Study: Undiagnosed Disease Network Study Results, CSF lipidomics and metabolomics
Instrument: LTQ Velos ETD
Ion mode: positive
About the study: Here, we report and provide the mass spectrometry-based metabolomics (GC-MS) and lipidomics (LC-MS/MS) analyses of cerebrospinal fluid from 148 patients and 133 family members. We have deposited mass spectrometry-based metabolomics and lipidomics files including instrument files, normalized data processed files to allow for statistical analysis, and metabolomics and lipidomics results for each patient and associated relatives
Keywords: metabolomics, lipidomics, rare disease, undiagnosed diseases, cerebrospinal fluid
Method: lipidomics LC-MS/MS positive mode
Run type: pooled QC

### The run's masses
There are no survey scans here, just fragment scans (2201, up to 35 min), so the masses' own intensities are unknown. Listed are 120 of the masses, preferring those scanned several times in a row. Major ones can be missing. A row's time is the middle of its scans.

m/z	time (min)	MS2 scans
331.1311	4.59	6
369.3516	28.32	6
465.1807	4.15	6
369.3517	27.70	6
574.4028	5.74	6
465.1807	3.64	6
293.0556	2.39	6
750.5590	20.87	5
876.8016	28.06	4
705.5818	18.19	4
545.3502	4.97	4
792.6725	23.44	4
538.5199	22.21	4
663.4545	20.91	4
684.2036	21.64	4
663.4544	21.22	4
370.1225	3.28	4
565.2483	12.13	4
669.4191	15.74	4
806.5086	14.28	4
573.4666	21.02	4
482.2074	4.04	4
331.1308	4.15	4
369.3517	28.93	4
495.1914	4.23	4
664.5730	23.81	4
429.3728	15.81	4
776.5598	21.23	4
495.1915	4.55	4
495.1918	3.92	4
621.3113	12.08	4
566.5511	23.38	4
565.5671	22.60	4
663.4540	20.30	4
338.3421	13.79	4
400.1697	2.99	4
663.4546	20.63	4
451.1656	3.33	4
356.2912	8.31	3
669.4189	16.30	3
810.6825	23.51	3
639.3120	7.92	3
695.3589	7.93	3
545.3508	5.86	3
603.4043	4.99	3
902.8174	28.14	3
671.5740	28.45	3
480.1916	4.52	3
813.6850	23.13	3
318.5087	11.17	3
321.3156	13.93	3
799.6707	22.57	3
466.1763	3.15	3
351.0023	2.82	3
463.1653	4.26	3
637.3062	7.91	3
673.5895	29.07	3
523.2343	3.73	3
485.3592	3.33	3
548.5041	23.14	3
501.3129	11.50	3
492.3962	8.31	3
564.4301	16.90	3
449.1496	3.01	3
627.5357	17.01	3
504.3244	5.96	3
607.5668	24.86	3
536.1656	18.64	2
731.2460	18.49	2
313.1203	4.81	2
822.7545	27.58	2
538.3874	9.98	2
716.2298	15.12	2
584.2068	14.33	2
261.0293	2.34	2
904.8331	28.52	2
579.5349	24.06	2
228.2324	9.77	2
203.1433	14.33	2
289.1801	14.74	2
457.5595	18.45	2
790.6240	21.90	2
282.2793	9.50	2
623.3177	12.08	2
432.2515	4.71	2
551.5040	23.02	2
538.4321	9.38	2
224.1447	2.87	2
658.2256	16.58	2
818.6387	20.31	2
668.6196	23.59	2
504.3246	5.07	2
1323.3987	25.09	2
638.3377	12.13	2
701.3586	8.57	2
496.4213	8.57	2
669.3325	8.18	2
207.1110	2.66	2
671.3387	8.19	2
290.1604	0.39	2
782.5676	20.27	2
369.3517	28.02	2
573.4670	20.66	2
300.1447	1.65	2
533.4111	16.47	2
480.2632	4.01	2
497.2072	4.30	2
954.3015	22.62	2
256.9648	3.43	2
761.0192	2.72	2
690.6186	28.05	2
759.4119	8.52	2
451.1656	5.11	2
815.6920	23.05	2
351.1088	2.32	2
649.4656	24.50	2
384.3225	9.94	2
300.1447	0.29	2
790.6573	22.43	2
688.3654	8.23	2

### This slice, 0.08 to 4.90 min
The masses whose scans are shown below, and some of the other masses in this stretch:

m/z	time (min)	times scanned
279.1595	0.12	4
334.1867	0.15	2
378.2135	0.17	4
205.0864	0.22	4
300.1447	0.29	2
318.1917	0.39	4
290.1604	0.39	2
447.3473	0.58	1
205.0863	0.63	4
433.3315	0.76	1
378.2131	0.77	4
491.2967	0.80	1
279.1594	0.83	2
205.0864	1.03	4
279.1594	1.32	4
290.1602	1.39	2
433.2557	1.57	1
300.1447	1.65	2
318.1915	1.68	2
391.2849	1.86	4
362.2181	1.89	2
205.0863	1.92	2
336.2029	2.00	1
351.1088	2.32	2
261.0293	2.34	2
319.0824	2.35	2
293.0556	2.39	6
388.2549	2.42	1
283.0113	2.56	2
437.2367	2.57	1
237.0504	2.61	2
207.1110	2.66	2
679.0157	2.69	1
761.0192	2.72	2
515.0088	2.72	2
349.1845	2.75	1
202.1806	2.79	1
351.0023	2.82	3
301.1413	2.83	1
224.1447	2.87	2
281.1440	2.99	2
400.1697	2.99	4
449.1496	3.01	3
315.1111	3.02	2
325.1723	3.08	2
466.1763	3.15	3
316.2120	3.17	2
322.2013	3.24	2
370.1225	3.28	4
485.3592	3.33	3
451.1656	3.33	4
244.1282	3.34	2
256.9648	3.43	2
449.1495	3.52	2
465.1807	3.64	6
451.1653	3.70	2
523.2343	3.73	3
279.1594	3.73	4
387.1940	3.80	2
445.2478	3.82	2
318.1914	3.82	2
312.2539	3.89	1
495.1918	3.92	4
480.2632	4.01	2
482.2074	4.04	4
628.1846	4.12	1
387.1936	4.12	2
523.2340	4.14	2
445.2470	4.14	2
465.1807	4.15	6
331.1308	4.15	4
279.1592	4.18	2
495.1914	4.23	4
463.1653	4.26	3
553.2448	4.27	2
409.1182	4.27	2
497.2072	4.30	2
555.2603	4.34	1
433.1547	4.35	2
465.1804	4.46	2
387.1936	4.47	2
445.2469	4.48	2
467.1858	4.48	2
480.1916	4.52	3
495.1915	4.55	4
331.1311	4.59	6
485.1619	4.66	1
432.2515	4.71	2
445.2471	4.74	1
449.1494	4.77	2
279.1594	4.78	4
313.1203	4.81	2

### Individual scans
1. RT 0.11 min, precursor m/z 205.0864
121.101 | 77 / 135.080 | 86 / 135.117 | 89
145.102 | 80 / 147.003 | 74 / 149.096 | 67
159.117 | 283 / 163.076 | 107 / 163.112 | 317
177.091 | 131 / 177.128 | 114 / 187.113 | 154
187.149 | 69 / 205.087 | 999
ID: Tentative composition C12H13O3+. This scan alone may not settle the call.

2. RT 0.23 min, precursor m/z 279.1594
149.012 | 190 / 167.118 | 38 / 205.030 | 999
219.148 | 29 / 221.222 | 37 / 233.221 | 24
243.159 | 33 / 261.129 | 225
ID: The ion is C16H23O4+. This scan alone may not settle the call. Some main peaks are unassigned, so the spectrum may be mixed.

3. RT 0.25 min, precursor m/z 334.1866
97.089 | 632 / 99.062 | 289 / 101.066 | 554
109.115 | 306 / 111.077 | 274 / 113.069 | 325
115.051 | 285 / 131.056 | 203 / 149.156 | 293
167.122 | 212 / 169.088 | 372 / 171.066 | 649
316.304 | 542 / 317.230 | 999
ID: Small ions: 171.066 C8H11O4+, 115.051 C4H7N2O2+.

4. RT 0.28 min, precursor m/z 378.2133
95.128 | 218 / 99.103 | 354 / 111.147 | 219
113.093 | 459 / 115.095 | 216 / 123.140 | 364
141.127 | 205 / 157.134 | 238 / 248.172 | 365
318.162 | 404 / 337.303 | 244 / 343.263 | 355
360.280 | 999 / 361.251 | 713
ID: Small ions: 157.134 C8H17N2O+.

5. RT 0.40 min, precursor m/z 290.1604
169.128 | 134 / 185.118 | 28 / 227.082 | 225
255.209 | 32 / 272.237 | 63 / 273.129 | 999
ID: The ion is C13H24NO6+. This scan alone may not settle the call. Some main peaks are unassigned, so the spectrum may be mixed.

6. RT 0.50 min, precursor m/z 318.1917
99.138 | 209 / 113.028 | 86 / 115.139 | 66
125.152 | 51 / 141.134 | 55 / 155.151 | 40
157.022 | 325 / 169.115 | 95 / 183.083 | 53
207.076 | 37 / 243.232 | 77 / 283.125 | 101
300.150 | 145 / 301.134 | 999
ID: The ion is C15H28NO6+. This scan alone may not settle the call. Some main peaks are unassigned, so the spectrum may be mixed.

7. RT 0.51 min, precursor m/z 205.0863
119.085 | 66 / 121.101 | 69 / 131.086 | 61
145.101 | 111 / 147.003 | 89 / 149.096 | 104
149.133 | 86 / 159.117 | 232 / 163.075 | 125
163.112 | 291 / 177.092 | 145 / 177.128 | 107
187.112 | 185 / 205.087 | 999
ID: Tentative composition C12H13O3+. This scan alone may not settle the call.

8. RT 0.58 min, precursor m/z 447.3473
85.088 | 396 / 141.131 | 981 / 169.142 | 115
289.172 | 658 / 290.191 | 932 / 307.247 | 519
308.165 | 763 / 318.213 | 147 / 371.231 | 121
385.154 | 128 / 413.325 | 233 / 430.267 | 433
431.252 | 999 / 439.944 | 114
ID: Tentative composition C28H47O4+. Some main peaks are unassigned, so the spectrum may be mixed.

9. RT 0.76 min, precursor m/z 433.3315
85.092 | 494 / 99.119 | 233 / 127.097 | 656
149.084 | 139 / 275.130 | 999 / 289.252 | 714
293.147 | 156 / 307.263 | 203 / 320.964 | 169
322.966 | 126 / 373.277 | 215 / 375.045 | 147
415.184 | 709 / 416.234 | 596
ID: Tentative composition C27H45O4+. Some main peaks are unassigned, so the spectrum may be mixed.

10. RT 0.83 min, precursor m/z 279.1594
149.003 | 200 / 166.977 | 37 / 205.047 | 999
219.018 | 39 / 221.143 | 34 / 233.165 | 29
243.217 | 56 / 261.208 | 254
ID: The ion is C16H23O4+. This scan alone may not settle the call. Some main peaks are unassigned, so the spectrum may be mixed.

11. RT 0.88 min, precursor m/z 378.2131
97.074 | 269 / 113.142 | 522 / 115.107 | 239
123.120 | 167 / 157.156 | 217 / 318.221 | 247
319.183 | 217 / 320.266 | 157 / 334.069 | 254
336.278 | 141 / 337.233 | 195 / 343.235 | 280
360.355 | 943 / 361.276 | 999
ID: The ion is C17H32NO8+. This scan alone may not settle the call. Some main peaks are unassigned, so the spectrum may be mixed.

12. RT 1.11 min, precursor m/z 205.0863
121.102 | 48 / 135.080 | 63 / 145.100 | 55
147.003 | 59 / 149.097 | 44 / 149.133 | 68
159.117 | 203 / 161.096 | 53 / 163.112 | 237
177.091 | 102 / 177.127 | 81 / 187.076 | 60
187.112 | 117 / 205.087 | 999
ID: Tentative composition C12H13O3+. This scan alone may not settle the call.

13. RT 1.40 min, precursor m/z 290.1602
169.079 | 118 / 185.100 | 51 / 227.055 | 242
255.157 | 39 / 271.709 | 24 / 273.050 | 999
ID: The ion is C13H24NO6+. This scan alone may not settle the call. Some main peaks are unassigned, so the spectrum may be mixed.

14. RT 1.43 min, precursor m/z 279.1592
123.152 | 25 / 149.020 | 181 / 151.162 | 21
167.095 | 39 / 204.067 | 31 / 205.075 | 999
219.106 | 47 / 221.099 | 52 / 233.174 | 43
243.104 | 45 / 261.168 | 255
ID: The ion is C16H23O4+. This scan alone may not settle the call. Some main peaks are unassigned, so the spectrum may be mixed.

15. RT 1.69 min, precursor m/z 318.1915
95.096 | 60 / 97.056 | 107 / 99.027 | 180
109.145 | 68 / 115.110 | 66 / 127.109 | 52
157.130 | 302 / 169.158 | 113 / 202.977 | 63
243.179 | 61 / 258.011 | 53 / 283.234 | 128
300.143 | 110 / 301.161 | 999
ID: The ion is C15H28NO6+. This scan alone may not settle the call.

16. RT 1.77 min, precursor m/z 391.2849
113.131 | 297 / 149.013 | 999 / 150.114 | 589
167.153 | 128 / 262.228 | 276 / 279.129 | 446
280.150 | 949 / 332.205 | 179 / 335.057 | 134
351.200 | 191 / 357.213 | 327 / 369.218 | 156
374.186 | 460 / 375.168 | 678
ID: Tentative composition C24H39O4+. Some main peaks are unassigned, so the spectrum may be mixed.

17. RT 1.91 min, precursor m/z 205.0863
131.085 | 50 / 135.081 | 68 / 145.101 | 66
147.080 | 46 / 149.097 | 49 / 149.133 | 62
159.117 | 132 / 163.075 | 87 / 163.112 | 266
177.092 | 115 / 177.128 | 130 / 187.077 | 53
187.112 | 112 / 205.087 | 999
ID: Tentative composition C12H13O3+. This scan alone may not settle the call.

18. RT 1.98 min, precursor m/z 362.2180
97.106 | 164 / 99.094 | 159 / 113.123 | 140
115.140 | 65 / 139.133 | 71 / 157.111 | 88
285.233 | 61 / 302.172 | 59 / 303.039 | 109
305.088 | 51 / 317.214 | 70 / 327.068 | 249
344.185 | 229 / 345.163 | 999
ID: The ion is C17H32NO7+. This scan alone may not settle the call. Some main peaks are unassigned, so the spectrum may be mixed.

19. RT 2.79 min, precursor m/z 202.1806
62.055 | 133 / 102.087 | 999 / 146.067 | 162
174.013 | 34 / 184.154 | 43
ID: Tentative composition C11H24NO2+. Some main peaks are unassigned, so the spectrum may be mixed.

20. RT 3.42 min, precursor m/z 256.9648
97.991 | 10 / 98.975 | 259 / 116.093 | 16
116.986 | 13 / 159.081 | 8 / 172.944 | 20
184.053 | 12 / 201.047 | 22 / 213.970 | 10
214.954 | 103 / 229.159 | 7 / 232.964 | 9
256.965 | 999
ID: Likely inorganic or metal-containing ion.

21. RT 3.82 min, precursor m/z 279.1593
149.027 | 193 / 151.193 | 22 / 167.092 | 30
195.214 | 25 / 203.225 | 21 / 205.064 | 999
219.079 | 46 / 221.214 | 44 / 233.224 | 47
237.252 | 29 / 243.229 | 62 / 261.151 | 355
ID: The ion is C16H23O4+. This scan alone may not settle the call. Some main peaks are unassigned, so the spectrum may be mixed.

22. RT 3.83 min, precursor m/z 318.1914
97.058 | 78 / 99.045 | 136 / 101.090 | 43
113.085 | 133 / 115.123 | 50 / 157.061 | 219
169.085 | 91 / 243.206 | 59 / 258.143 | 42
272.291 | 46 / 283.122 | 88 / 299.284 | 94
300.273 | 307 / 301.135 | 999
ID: The ion is C15H28NO6+. This scan alone may not settle the call.

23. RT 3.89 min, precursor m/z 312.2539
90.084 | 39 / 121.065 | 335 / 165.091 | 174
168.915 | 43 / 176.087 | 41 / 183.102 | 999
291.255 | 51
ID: [M+NH4]+ of C18H30O3; a weak lead is NP-40, CC(C)(C)CC(C)(C)c1ccc(OCCOCCO)cc1 or something close to it.
Possible structures for C18H30O3 [M+NH4]+ (probability):
  NP-40, CC(C)(C)CC(C)(C)c1ccc(OCCOCCO)cc1, p=0.44
  none of these, p=0.56
Peak assignments:
  121.065 = C8H9O+
  165.091 = C10H13O2+
  183.102 = C10H15O3+ (loss of C8H19N)

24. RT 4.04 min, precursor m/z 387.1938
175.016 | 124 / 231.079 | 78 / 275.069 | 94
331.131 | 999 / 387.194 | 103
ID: Precursor loses C4H8 to 331.131. Candidate ion formulas, none certain: C19H32O6P+ 0.50. Assuming C19H32O6P+: assigned ions: 331.131 C15H24O6P+, 275.069 C11H16O6P+, 231.079 C10H16O4P+, 175.016 C6H8O4P+.

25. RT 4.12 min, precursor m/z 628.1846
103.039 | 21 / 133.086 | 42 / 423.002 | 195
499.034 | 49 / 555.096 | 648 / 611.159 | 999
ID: Precursor loses NH3 to 611.159. Candidate ion formulas, none certain: C22H34N3O18+ 0.45; C25H35NNaO16+ 0.43.

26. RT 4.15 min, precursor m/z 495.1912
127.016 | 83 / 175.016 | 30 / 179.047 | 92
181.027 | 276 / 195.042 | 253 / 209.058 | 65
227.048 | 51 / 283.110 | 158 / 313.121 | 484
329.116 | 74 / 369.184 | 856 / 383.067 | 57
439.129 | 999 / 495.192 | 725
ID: Precursor loses C4H8 to 439.129. Candidate ion formulas, none certain: C21H37O9P2+ 0.83. If right, neutral C21H36O9P2, [M+H]+. Assuming C21H37O9P2+: fragments: 439.129 C17H29O9P2+, 383.067 C13H21O9P2+, 369.184 C19H30O5P+, 329.116 C15H22O6P+, 313.121 C15H22O5P+, 283.110 C14H20O4P+, 227.048 C10H12O4P+, 209.058 C7H14O5P+, 195.042 C6H12O5P+, 181.027 C5H10O5P+, 179.047 C6H12O4P+, 127.016 C2H8O4P+.

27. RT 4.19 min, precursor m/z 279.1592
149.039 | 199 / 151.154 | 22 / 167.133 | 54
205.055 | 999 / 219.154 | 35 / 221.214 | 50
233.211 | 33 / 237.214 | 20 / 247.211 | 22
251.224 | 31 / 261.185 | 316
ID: The ion is C16H23O4+. This scan alone may not settle the call. Some main peaks are unassigned, so the spectrum may be mixed.

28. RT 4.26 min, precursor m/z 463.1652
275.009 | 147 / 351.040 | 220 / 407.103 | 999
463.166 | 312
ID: Precursor loses C4H8 to 407.103. Candidate ion formulas, none certain: C29H23N2O4+ 0.31.

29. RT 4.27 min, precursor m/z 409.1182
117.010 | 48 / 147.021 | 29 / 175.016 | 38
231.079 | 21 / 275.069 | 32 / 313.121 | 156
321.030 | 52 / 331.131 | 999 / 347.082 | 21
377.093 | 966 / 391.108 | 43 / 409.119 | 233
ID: Likely metal adduct ion.

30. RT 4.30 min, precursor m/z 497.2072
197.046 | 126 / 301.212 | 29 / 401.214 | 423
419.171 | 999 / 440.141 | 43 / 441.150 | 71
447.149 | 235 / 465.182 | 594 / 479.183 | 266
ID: Likely CCC(=O)Nc1cccc(Oc2nc(Nc3ccc(N4CCN(C)CC4)cc3OC)ncc2Cl)c1 (C25H29ClN6O3, [M+H]+). This scan alone may not settle the call.
Possible structures for C25H29ClN6O3 [M+H]+ (probability):
  CCC(=O)Nc1cccc(Oc2nc(Nc3ccc(N4CCN(C)CC4)cc3OC)ncc2Cl)c1, p=0.75
  none of these, p=0.25
Peak assignments:
  419.171 = C20H26ClN5O3+•
  465.182 = C24H26ClN6O2+ (loss of CH4O)

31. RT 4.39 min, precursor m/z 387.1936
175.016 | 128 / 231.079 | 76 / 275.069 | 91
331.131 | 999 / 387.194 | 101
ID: Precursor loses C4H8 to 331.131. Candidate ion formulas, none certain: C19H32O6P+ 0.57; C24H28NaO3+ 0.08. Assuming C19H32O6P+: peaks explained: 331.131 C15H24O6P+, 275.069 C11H16O6P+, 231.079 C10H16O4P+, 175.016 C6H8O4P+.

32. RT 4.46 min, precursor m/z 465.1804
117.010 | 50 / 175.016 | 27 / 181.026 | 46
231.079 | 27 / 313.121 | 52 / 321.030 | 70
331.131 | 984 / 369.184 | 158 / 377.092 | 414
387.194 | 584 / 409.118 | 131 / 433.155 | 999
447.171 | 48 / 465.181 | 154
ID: Precursor loses CH4O to 433.155, C4H8 to 409.118. Candidate ion formulas, none certain: C20H35O8P2+ 0.66. If right, neutral C20H34O8P2, [M+H]+. Assuming C20H35O8P2+: assigned ions: 447.171 C20H33O7P2+, 433.155 C19H31O7P2+, 409.118 C16H27O8P2+, 377.092 C15H23O7P2+, 369.184 C19H30O5P+, 321.030 C11H15O7P2+, 313.121 C15H22O5P+, 181.026 C5H10O5P+.

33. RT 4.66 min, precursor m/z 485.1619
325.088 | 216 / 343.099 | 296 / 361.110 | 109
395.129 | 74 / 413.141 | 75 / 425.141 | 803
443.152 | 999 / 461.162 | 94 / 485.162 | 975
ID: Precursor loses C2H2O to 443.152, C2H4O2 to 425.141.

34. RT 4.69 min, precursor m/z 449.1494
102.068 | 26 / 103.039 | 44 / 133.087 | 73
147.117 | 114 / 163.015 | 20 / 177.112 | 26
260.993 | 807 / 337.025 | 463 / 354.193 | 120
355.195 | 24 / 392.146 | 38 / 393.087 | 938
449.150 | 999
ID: Precursor loses C4H8 to 393.087. Small ions: 147.117 C11H15+, 133.087 C6H13O3+.

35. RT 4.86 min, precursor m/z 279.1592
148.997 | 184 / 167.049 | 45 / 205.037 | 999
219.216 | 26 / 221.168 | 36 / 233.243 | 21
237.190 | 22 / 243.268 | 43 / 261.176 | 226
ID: The ion is C16H23O4+. This scan alone may not settle the call. Some main peaks are unassigned, so the spectrum may be mixed.

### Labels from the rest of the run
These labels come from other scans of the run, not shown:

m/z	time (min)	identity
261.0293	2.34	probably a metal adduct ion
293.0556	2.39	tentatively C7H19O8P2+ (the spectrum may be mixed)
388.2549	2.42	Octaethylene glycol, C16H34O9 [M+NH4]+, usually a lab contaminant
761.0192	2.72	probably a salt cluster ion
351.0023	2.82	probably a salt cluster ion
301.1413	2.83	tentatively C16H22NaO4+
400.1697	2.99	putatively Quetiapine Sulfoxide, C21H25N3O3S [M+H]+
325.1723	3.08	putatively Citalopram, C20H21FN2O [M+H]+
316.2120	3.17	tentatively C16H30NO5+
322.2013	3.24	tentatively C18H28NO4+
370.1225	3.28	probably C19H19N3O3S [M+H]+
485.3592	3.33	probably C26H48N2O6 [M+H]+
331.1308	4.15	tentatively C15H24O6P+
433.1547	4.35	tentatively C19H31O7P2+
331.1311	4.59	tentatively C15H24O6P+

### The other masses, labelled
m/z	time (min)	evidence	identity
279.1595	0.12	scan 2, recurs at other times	probably C16H23O4+ (the spectrum may be mixed) (perhaps background, or a peak's tail)
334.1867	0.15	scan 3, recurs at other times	unknown (perhaps background, or a peak's tail)
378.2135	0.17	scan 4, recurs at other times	unknown (perhaps background, or a peak's tail)
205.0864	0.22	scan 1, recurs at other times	tentatively C12H13O3+ (perhaps background, or a peak's tail)
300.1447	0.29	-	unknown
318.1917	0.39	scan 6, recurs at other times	probably C15H28NO6+ (the spectrum may be mixed) (perhaps background, or a peak's tail)
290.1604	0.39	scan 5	probably C13H24NO6+ (the spectrum may be mixed)
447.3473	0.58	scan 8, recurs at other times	tentatively C28H47O4+ (the spectrum may be mixed) (perhaps background, or a peak's tail)
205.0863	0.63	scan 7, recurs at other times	tentatively C12H13O3+ (perhaps background, or a peak's tail)
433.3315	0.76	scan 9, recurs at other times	tentatively C27H45O4+ (the spectrum may be mixed) (perhaps background, or a peak's tail)
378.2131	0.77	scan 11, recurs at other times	probably C17H32NO8+ (the spectrum may be mixed) (perhaps background, or a peak's tail)
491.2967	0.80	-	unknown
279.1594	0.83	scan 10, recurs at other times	probably C16H23O4+ (the spectrum may be mixed) (perhaps background, or a peak's tail)
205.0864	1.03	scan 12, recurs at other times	tentatively C12H13O3+ (perhaps background, or a peak's tail)
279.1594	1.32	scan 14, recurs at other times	probably C16H23O4+ (the spectrum may be mixed) (perhaps background, or a peak's tail)
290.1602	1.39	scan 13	probably C13H24NO6+ (the spectrum may be mixed)
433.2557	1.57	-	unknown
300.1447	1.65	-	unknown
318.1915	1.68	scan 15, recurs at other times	probably C15H28NO6+ (perhaps background, or a peak's tail)
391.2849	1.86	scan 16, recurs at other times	tentatively C24H39O4+ (the spectrum may be mixed) (perhaps background, or a peak's tail)
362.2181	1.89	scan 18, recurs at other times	probably C17H32NO7+ (the spectrum may be mixed) (perhaps background, or a peak's tail)
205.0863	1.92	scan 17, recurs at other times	tentatively C12H13O3+ (perhaps background, or a peak's tail)
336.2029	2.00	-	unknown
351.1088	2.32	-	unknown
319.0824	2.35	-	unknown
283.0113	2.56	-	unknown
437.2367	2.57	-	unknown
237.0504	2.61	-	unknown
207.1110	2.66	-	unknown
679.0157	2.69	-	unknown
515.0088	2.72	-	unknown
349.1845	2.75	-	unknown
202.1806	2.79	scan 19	tentatively C11H24NO2+ (the spectrum may be mixed)
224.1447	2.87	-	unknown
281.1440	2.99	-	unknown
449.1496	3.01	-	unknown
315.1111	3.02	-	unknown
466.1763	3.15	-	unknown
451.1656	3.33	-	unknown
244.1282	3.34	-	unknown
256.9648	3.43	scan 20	probably an inorganic or metal-containing ion
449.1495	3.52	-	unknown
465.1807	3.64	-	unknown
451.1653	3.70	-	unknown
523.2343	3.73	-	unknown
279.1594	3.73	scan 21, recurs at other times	probably C16H23O4+ (the spectrum may be mixed) (perhaps background, or a peak's tail)
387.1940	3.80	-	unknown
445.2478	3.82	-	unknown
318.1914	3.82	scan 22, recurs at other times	probably C15H28NO6+ (perhaps background, or a peak's tail)
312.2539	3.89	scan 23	tentatively NP-40 or an isomer, C18H30O3 [M+NH4]+, usually a lab contaminant
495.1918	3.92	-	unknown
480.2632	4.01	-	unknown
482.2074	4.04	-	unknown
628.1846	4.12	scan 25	unknown
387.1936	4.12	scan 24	unknown
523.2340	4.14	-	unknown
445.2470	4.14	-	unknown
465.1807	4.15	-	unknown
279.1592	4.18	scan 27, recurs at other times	probably C16H23O4+ (the spectrum may be mixed) (perhaps background, or a peak's tail)
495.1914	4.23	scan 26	unknown
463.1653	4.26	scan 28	unknown
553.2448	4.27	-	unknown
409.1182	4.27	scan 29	probably a metal adduct ion
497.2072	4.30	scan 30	likely CCC(=O)Nc1cccc(Oc2nc(Nc3ccc(N4CCN(C)CC4)cc3OC)ncc2Cl)c1, C25H29ClN6O3 [M+H]+
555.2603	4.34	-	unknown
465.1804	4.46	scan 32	unknown
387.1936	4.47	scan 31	unknown
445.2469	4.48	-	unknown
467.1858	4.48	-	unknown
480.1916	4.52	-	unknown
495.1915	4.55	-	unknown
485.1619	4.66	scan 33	unknown
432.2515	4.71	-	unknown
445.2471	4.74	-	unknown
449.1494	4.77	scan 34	unknown
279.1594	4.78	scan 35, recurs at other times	probably C16H23O4+ (the spectrum may be mixed) (perhaps background, or a peak's tail)
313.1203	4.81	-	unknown